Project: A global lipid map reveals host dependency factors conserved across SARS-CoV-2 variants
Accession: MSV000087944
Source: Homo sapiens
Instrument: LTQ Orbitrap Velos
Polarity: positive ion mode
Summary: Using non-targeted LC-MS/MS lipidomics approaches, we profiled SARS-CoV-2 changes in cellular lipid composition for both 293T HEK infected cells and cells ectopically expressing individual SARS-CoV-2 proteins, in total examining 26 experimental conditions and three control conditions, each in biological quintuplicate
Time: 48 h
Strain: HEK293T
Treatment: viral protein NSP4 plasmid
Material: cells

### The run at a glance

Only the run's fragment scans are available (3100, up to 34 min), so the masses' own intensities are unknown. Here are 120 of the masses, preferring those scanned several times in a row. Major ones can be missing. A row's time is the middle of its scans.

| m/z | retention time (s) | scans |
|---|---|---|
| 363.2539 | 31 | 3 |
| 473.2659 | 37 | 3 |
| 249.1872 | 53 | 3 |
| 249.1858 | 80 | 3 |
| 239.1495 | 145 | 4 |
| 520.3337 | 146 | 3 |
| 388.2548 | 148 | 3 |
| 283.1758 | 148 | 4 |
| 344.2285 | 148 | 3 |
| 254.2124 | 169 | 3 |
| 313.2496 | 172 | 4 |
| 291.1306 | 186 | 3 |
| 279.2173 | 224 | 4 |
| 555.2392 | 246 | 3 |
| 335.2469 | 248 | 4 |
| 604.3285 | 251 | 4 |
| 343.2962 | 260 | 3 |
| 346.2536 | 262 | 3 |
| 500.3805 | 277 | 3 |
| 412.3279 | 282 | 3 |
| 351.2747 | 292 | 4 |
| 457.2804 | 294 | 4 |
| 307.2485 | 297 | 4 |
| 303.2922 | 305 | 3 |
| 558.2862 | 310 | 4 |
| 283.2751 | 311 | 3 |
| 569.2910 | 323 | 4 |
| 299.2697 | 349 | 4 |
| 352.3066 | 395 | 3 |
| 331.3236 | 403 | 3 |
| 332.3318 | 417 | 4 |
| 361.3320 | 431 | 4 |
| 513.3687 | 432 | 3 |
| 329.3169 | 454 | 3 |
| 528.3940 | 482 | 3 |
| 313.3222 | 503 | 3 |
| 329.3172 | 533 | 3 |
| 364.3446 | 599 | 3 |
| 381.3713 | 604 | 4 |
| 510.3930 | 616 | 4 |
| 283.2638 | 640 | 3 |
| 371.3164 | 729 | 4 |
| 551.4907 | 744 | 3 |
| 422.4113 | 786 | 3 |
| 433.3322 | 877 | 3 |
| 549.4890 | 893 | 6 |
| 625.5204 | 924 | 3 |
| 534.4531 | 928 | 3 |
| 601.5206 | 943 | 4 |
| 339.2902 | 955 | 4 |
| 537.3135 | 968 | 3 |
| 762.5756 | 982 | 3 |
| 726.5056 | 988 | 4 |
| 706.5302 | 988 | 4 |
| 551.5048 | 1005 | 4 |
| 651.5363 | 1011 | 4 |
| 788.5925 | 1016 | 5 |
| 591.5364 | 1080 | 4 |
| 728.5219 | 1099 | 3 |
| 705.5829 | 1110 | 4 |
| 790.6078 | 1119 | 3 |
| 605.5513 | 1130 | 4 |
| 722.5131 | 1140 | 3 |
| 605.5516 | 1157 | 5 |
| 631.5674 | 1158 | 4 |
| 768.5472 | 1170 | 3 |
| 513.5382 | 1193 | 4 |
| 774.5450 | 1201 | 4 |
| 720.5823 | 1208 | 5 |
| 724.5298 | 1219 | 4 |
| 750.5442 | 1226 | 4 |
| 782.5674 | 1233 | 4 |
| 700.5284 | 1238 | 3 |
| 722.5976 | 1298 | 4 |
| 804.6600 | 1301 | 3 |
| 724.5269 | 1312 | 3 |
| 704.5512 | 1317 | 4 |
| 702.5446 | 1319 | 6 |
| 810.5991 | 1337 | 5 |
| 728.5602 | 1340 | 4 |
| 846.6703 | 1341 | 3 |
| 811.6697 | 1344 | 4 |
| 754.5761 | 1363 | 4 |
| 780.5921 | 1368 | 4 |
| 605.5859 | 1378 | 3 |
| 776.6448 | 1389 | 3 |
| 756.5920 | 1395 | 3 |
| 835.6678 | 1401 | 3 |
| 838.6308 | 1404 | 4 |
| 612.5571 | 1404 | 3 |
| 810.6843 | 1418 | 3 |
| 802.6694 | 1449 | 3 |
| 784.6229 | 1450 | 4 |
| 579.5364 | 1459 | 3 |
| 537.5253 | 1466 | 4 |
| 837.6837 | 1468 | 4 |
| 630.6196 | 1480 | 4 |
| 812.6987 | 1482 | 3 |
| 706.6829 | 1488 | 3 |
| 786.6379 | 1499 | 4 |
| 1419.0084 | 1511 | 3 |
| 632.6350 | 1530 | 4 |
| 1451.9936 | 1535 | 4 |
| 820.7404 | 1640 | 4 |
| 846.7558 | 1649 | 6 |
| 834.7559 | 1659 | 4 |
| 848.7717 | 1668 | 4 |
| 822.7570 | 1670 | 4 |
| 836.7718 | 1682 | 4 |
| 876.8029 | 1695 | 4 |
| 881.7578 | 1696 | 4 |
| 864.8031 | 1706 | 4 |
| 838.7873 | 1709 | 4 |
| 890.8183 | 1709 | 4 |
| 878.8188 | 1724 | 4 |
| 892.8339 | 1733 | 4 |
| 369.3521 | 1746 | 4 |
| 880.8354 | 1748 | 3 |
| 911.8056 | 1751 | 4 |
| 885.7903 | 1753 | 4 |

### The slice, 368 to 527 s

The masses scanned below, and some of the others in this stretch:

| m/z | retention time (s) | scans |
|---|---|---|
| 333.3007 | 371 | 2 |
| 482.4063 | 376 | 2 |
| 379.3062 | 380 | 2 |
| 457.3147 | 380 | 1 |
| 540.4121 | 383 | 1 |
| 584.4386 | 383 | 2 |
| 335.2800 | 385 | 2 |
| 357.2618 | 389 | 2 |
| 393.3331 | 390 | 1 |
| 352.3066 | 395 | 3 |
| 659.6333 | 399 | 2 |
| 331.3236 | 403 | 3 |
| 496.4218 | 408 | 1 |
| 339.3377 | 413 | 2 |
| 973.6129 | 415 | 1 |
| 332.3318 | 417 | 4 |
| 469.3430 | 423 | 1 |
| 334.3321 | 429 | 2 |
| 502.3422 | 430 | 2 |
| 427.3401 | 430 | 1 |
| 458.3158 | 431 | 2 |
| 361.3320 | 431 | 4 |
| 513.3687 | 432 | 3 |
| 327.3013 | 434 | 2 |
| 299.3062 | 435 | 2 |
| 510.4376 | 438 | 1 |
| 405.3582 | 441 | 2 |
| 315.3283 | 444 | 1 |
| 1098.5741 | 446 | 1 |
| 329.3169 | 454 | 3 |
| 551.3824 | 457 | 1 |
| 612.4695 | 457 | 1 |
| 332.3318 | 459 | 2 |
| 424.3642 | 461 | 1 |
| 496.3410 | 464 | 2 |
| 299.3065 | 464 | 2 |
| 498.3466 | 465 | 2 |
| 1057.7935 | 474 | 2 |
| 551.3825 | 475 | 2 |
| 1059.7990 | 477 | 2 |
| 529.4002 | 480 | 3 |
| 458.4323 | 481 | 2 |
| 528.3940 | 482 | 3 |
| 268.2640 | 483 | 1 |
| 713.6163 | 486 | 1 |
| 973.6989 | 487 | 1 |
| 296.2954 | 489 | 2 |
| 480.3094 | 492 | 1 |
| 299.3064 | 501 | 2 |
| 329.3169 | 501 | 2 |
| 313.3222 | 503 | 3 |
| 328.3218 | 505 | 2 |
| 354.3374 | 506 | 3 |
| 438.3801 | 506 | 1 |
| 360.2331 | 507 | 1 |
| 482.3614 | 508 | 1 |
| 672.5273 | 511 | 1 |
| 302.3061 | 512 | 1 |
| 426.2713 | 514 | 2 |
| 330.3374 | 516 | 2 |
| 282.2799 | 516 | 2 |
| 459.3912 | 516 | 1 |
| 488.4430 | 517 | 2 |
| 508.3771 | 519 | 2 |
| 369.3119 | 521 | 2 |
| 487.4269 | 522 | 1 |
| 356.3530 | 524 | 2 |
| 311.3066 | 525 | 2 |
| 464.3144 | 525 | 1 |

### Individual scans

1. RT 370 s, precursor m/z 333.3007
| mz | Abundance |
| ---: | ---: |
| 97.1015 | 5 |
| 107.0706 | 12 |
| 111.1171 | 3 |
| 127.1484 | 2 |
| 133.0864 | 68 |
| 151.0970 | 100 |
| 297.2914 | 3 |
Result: Tentatively 2-[2-(2-tridecoxyethoxy)ethoxy]ethanol, CCCCCCCCCCCCCOCCOCCOCCO or a related isomer (C19H40O4, [M+H]+). Estimated probability 0.51. Class: Organooxygen compounds.
Annotated peaks: 151.0970 C6H15O4+ | 107.0706 C4H11O3+ | 97.1015 C7H13+
Structure candidates for C19H40O4 [M+H]+, most likely first: 2-[2-(2-tridecoxyethoxy)ethoxy]ethanol, CCCCCCCCCCCCCOCCOCCOCCO (34%) | 2-[2-[2-(11-methyldodecoxy)ethoxy]ethoxy]ethanol, CC(C)CCCCCCCCCCOCCOCCOCCO (8%) | none of these (58%)

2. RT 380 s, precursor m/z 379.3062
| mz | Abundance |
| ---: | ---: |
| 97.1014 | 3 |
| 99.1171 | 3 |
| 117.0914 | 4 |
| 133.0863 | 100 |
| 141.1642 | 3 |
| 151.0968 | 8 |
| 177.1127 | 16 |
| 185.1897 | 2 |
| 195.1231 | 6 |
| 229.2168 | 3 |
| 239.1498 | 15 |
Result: Tentatively 2-[2-[2-[2-(2-decoxyethoxy)ethoxy]ethoxy]ethoxy]ethanol, CCCCCCCCCCOCCOCCOCCOCCOCCO or a related isomer (C20H42O6, [M+H]+). Estimated probability 0.59. Class: Organooxygen compounds.
Annotated peaks: 239.1498 C10H23O6+ | 195.1231 C8H19O5+ | 177.1127 C8H17O4+ | 151.0968 C6H15O4+ | 133.0863 C6H13O3+

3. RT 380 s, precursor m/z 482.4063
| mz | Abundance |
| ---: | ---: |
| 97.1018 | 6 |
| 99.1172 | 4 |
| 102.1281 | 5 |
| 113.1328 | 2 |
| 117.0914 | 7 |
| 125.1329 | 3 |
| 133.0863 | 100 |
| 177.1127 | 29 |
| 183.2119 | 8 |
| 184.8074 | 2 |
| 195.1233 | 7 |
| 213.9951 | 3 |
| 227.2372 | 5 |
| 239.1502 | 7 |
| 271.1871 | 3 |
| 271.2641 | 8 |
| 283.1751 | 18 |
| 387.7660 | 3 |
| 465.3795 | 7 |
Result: C25H56NO7+; most likely C25H52O7 as [M+NH4]+. No structure assigned. Estimated probability 0.86.
Annotated peaks: 465.3795 C25H53O7+ | 283.1751 C12H27O7+ | 239.1502 C10H23O6+ | 227.2372 C15H31O+ | 195.1233 C8H19O5+ | 183.2119 C13H27+ | 117.0914 C6H13O2+ | 99.1172 C7H15+ | 97.1018 C7H13+
Structure candidates for C25H52O7 [M+NH4]+, most likely first: CCCCCCCCCCCCCOCCOCCOCCOCCOCCOCCO (15%) | CCCCCCCCCCCC(C)OCCOCCOCCOCCOCCOCCO (in silico) (8%) | none of these (77%)

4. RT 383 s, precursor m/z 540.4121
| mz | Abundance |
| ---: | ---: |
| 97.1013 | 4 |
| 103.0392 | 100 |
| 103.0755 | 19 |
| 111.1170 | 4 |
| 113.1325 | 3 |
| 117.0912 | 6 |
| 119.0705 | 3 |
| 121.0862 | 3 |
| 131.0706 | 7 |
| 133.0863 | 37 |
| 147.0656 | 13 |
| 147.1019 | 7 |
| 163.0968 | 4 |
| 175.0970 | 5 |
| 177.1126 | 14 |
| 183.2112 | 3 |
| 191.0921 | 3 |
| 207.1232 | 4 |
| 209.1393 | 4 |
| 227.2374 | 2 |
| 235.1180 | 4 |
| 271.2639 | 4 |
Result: C27H58NO9+; most likely C27H54O9 as [M+NH4]+. No structure assigned. Estimated probability 0.97. Class: Carboxylic acids and derivatives.
Annotated peaks: 271.2639 C17H35O2+ | 177.1126 C8H17O4+ | 175.0970 C8H15O4+ | 163.0968 C7H15O4+ | 147.1019 C7H15O3+ | 147.0656 C6H11O4+ | 133.0863 C6H13O3+ | 131.0706 C6H11O3+ | 117.0912 C6H13O2+ | 103.0755 C5H11O2+ | 103.0392 C4H7O3+
Structure candidates for C27H54O9 [M+NH4]+, most likely first: CCCCCCCCCCCCCOCCOCCOCCOCCOCCOCCOCC(=O)O (38%) | none of these (62%)

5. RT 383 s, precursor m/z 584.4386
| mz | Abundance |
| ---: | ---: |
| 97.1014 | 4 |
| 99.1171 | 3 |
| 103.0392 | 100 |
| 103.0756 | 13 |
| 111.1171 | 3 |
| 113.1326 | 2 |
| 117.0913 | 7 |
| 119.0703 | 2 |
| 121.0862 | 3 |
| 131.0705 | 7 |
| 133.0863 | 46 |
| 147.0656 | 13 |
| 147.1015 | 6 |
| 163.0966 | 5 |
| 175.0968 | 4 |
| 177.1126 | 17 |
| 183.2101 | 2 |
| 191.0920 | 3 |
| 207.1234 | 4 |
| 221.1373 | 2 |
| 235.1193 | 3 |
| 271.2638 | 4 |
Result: C29H62NO10+; most likely C29H58O10 as [M+NH4]+. No structure assigned. Estimated probability 0.96. Class: Carboxylic acids and derivatives.
Annotated peaks: 177.1126 C8H17O4+ | 163.0966 C7H15O4+ | 147.1015 C7H15O3+ | 147.0656 C6H11O4+ | 133.0863 C6H13O3+ | 131.0705 C6H11O3+ | 117.0913 C6H13O2+ | 103.0756 C5H11O2+ | 103.0392 C4H7O3+ | 97.1014 C7H13+
Structure candidates for C29H58O10 [M+NH4]+, most likely first: CCCCCCCCCCCCCOCCOCCOCCOCCOCCOCCOCCOCC(=O)O (21%) | none of these (79%)

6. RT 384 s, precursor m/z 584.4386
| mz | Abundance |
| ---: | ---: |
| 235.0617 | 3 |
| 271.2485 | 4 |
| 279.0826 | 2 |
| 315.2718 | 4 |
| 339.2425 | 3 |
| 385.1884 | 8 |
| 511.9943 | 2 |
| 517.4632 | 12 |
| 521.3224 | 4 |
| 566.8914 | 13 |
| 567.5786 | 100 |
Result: The ion is C29H62NO10+. A better scan would help confirm this. Much of the strong signal is not assigned to this ion.

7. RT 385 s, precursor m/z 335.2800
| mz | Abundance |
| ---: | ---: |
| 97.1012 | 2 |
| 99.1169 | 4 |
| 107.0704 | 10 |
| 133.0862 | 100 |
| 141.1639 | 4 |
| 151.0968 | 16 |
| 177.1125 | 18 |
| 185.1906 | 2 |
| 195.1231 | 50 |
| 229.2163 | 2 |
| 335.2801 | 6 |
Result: Tentatively 2-[2-[2-(2-decoxyethoxy)ethoxy]ethoxy]ethanol, CCCCCCCCCCOCCOCCOCCOCCO or a related isomer (C18H38O5, [M+H]+). Estimated probability 0.63. Class: Organooxygen compounds.
Annotated peaks: 335.2801 precursor | 195.1231 C8H19O5+ | 151.0968 C6H15O4+ | 141.1639 C10H21+ | 107.0704 C4H11O3+ | 99.1169 C7H15+

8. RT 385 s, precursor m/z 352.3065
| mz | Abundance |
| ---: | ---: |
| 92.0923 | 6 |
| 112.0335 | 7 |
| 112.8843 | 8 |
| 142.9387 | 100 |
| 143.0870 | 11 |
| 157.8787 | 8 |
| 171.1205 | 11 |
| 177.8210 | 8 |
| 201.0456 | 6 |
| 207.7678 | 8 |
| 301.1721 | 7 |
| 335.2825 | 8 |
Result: Tentative composition C18H42NO5+. This ion alone may not settle the call. Much of the strong signal is not assigned to this ion.

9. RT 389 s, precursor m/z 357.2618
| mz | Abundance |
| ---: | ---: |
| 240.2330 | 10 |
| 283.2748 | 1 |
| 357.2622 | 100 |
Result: Elutes with scan 7, and the two masses fit one molecule, C18H38O5, as [M+H]+ there and [M+Na]+ here. That would make the ion C18H38NaO5+.

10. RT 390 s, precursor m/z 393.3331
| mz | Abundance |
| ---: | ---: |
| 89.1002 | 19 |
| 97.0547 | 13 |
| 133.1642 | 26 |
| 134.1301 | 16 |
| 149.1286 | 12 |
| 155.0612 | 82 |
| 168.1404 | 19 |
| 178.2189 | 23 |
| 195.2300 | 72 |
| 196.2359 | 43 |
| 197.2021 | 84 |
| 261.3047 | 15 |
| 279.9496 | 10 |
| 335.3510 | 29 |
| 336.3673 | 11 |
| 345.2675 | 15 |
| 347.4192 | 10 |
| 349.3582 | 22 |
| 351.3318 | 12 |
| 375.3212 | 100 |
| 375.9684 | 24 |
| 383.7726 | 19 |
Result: Small ions: 155.0612 C10H7N2+, 149.1286 C6H17N2O2+.

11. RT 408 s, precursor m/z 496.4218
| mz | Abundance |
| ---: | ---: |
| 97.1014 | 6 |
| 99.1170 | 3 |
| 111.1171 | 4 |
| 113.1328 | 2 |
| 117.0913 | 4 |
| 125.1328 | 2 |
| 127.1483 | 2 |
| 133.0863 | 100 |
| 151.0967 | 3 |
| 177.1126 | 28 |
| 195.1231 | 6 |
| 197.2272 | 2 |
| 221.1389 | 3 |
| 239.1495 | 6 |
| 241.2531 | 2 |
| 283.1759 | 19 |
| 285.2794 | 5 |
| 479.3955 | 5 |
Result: C26H58NO7+; most likely C26H54O7 as [M+NH4]+. No structure assigned. Estimated probability 0.97. Class: Organooxygen compounds.
Annotated peaks: 479.3955 C26H55O7+ | 283.1759 C12H27O7+ | 239.1495 C10H23O6+ | 195.1231 C8H19O5+ | 117.0913 C6H13O2+ | 97.1014 C7H13+
Structure candidates for C26H54O7 [M+NH4]+, most likely first: 3,6,9,12,15,18-Hexaoxadotriacontan-1-ol, CCCCCCCCCCCCCCOCCOCCOCCOCCOCCOCCO (54%) | none of these (46%)

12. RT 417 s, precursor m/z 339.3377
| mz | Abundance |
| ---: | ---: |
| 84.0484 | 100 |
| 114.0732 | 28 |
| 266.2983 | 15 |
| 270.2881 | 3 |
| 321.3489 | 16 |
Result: Tentative composition C21H43N2O+. A better scan would help confirm this. Much of the strong signal is not assigned to this ion.

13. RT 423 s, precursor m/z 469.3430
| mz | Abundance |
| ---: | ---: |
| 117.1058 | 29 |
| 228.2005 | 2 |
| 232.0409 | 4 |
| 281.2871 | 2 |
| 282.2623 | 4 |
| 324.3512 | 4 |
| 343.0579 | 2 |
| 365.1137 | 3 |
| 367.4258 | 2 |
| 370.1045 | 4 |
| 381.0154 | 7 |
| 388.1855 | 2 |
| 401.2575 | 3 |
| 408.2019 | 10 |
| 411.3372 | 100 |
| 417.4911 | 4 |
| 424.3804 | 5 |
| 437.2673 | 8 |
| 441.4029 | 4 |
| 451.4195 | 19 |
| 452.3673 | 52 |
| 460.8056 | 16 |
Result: Tentative composition C29H45N2O3+. Much of the strong signal is not assigned to this ion.

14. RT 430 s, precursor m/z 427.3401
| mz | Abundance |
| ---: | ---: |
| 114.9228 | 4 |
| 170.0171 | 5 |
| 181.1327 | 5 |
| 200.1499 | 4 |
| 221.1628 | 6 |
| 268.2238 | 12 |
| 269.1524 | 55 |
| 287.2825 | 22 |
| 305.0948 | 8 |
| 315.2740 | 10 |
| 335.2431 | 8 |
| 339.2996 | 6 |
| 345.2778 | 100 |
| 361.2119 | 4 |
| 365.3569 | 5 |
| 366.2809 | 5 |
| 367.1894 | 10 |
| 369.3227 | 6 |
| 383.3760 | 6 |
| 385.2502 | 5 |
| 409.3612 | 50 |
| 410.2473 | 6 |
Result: Tentative composition C23H48NaO5+. This ion alone may not settle the call.

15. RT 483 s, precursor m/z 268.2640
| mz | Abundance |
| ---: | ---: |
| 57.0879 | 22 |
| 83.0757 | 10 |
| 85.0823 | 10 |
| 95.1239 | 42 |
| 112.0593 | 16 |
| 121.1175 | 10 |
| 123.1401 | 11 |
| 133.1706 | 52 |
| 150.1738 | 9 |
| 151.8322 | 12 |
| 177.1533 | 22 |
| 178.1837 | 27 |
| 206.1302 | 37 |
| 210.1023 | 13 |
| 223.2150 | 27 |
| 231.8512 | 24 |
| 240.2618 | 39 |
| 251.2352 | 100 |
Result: Tentative composition C17H34NO+. A better scan would help confirm this. Much of the strong signal is not assigned to this ion.

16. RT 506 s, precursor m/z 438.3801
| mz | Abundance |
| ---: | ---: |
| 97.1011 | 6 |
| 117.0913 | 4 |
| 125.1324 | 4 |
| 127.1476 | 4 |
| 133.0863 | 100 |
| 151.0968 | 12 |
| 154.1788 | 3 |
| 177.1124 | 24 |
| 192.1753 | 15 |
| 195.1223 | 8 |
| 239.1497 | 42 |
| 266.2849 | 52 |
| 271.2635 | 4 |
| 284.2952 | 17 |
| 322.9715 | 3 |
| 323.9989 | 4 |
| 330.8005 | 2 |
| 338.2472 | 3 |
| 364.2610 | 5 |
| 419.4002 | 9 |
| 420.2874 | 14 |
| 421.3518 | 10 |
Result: Tentative composition C23H52NO6+. Estimated probability 0.59.
Annotated peaks: 239.1497 C10H23O6+ | 195.1223 C8H19O5+ | 192.1753 C13H22N+ | 151.0968 C6H15O4+ | 117.0913 C6H13O2+ | 97.1011 C7H13+
Structure candidates for C23H48O6 [M+NH4]+, most likely first: 2-[2-[2-[2-(2-tridecoxyethoxy)ethoxy]ethoxy]ethoxy]ethanol, CCCCCCCCCCCCCOCCOCCOCCOCCOCCO (10%) | none of these (90%)

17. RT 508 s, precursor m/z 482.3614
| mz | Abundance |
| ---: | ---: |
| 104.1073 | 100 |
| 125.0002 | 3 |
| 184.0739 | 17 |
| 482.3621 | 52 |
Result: Probably LPC O-16:0, C24H52NO6P, as [M+H]+. Estimated probability 0.84.
Annotated peaks: 482.3621 precursor | 184.0739 C5H15NO4P+ | 104.1073 C5H14NO+

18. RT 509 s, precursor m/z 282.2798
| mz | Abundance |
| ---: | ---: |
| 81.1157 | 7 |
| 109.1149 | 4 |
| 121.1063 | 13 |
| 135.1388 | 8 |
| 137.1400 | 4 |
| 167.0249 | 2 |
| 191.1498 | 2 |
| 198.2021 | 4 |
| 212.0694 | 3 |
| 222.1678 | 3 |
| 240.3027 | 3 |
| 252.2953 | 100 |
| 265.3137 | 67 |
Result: Tentative composition C18H36NO+. Much of the strong signal is not assigned to this ion.

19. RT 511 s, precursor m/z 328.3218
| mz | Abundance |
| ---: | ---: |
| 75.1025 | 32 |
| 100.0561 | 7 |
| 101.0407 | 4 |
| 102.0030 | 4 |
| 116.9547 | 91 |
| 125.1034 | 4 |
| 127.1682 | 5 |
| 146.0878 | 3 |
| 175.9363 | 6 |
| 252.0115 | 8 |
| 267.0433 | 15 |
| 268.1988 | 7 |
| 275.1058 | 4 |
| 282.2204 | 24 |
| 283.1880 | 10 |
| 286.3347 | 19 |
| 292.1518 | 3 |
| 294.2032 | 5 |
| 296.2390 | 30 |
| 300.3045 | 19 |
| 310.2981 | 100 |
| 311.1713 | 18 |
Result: Tentative composition C20H42NO2+. Much of the strong signal is not assigned to this ion.

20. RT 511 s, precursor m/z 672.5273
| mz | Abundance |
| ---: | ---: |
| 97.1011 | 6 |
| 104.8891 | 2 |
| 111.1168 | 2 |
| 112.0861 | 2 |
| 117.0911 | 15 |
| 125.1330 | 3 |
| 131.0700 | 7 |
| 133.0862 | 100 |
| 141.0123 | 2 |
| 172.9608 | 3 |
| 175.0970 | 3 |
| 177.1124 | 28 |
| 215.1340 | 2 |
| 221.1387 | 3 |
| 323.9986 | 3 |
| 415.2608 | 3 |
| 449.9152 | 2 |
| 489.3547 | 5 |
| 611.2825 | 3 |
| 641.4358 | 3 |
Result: Tentatively CCCCCCCCCCCCCCOCCOCCOCCOCCOCCOCCOCCOCCOCCOCCO or a related isomer (C34H70O11, [M+NH4]+). Estimated probability 0.52. Class: Organooxygen compounds.
Annotated peaks: 177.1124 C8H17O4+ | 133.0862 C6H13O3+ | 131.0700 C6H11O3+ | 117.0911 C6H13O2+ | 97.1011 C7H13+
Structure candidates for C34H70O11 [M+NH4]+, most likely first: CCCCCCCCCCCCCCOCCOCCOCCOCCOCCOCCOCCOCCOCCOCCO (49%) | none of these (51%)

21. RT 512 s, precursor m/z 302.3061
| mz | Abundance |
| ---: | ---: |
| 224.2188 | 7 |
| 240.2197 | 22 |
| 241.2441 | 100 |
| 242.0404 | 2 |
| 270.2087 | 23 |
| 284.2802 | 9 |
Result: The ion is C18H40NO2+. Much of the strong signal is not assigned to this ion.

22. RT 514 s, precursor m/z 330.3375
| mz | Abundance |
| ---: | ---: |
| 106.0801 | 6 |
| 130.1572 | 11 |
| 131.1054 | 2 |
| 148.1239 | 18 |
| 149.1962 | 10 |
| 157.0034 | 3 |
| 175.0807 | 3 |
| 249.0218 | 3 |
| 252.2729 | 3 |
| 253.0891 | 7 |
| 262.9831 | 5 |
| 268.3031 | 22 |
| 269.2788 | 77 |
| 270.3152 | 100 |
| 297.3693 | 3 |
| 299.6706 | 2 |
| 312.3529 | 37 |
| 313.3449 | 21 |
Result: The ion is C20H44NO2+.

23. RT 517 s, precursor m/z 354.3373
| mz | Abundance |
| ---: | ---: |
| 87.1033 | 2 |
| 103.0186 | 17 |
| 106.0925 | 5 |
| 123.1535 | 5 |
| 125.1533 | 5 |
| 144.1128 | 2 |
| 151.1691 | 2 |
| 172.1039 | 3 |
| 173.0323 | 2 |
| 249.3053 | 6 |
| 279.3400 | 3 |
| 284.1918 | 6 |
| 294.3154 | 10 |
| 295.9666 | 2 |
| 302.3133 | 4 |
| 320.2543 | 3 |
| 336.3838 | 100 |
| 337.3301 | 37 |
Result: Tentative composition C22H44NO2+. Much of the strong signal is not assigned to this ion.

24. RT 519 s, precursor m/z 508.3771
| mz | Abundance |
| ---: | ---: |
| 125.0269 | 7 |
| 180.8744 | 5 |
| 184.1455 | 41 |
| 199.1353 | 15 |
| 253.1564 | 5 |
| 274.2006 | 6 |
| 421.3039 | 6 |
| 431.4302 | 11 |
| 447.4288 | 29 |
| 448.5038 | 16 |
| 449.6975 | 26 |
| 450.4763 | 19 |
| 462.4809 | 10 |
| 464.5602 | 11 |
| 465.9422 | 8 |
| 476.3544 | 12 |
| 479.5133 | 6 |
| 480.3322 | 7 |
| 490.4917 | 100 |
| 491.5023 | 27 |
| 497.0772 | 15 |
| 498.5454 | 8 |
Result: Tentative composition C26H55NO6P+. Much of the strong signal is not assigned to this ion.

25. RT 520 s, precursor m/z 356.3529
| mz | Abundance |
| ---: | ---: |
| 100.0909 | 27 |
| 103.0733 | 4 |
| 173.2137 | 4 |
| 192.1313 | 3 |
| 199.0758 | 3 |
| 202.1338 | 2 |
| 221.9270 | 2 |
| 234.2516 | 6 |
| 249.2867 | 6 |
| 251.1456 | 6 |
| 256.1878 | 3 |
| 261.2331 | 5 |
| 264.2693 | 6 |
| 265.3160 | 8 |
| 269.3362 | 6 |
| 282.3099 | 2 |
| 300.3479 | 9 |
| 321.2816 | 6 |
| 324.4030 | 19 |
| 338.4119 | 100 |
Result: Tentative composition C22H46NO2+. Much of the strong signal is not assigned to this ion.

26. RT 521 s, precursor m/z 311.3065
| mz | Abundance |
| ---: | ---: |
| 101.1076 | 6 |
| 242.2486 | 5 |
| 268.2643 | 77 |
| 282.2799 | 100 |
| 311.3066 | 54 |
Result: C19H39N2O+; most likely C19H38N2O as [M+H]+. No structure assigned. Estimated probability 0.85.
Annotated peaks: 311.3066 precursor | 282.2799 C18H36NO+ | 268.2643 C17H34NO+ | 242.2486 C15H32NO+ | 101.1076 C5H13N2+

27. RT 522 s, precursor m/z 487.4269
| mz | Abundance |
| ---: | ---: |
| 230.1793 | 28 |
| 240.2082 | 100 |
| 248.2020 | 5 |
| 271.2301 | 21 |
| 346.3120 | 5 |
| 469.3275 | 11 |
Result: Tentative formulas, best first: C31H55N2O2+ 0.71. Top candidate: [M+H]+ of C31H54N2O2. Under C31H55N2O2+: fragments: 346.3120 C23H40NO+, 248.2020 C16H26NO+.

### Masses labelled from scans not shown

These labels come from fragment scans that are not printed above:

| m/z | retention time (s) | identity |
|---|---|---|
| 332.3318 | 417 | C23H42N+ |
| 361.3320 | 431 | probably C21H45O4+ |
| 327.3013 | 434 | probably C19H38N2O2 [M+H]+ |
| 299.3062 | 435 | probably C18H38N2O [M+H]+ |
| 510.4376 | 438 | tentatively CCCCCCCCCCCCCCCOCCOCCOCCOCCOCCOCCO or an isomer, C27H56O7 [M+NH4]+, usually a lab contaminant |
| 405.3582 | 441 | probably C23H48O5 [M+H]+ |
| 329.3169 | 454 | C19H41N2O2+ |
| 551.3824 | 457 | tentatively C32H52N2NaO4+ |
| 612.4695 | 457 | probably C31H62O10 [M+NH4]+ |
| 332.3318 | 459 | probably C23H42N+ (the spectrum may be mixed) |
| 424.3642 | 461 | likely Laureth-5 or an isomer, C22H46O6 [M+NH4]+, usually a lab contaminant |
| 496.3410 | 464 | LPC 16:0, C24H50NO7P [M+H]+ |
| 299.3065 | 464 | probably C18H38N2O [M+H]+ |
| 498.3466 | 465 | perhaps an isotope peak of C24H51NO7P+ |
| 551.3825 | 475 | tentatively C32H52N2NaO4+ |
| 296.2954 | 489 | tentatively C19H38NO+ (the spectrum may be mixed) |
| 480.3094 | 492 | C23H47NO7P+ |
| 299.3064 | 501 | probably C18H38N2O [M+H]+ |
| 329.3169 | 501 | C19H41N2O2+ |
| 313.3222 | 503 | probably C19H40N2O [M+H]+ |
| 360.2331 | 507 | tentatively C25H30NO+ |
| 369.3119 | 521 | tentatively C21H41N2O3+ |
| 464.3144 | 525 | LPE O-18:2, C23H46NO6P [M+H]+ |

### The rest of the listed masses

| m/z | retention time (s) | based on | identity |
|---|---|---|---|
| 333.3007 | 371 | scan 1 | tentatively 2-[2-(2-tridecoxyethoxy)ethoxy]ethanol or an isomer, C19H40O4 [M+H]+, usually a lab contaminant |
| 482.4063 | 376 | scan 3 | probably C25H52O7 [M+NH4]+ |
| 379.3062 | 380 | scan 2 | tentatively 2-[2-[2-[2-(2-decoxyethoxy)ethoxy]ethoxy]ethoxy]ethanol or an isomer, C20H42O6 [M+H]+, usually a lab contaminant |
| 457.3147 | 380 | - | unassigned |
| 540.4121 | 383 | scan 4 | probably C27H54O9 [M+NH4]+ |
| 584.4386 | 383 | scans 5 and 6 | probably C29H58O10 [M+NH4]+ |
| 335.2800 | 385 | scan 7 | tentatively 2-[2-[2-(2-decoxyethoxy)ethoxy]ethoxy]ethanol or an isomer, C18H38O5 [M+H]+, usually a lab contaminant |
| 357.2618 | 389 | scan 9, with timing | probably [M+Na]+ of the molecule that gives 335.2800 (C18H38O5), usually a lab contaminant |
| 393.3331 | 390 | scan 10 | unassigned |
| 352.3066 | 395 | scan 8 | tentatively C18H42NO5+ (the spectrum may be mixed) |
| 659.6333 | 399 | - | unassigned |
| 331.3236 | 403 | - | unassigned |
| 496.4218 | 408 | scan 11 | probably C26H54O7 [M+NH4]+ |
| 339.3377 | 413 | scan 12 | tentatively C21H43N2O+ (the spectrum may be mixed) |
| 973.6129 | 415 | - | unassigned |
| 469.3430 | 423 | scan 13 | tentatively C29H45N2O3+ (the spectrum may be mixed) |
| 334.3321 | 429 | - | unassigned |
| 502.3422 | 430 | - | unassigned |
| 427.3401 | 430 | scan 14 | tentatively C23H48NaO5+ |
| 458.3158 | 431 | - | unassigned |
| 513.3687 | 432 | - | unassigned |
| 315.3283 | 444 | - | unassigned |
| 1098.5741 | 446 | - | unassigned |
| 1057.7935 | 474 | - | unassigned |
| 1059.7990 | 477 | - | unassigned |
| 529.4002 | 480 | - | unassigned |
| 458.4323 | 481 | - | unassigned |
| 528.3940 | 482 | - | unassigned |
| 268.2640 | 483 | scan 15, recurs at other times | tentatively C17H34NO+ (the spectrum may be mixed) (perhaps background, or a peak's tail) |
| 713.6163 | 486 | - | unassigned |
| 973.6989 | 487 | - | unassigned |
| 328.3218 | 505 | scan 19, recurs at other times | tentatively C20H42NO2+ (the spectrum may be mixed) (perhaps background, or a peak's tail) |
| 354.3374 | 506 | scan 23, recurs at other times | tentatively C22H44NO2+ (the spectrum may be mixed) (perhaps background, or a peak's tail) |
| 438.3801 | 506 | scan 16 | tentatively C23H52NO6+ |
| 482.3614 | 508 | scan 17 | likely LPC O-16:0, C24H52NO6P [M+H]+ |
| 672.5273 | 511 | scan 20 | tentatively CCCCCCCCCCCCCCOCCOCCOCCOCCOCCOCCOCCOCCOCCOCCO or an isomer, C34H70O11 [M+NH4]+, usually a lab contaminant |
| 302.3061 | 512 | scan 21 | probably C18H40NO2+ (the spectrum may be mixed) |
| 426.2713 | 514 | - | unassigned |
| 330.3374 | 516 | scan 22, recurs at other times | probably C20H44NO2+ (perhaps background, or a peak's tail) |
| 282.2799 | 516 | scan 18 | tentatively C18H36NO+ (the spectrum may be mixed) |
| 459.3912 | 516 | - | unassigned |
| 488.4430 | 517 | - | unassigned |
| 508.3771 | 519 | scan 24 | tentatively C26H55NO6P+ (the spectrum may be mixed) |
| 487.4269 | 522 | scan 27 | unassigned |
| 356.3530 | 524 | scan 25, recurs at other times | tentatively C22H46NO2+ (the spectrum may be mixed) (perhaps background, or a peak's tail) |
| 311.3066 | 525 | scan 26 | probably C19H38N2O [M+H]+ |

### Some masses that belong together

- At 385 s, 2 masses probably come from one molecule, tentatively 2-[2-[2-(2-decoxyethoxy)ethoxy]ethoxy]ethanol or an isomer (C18H38O5), usually a lab contaminant: 335.2800 [M+H]+ and 357.2618 [M+Na]+.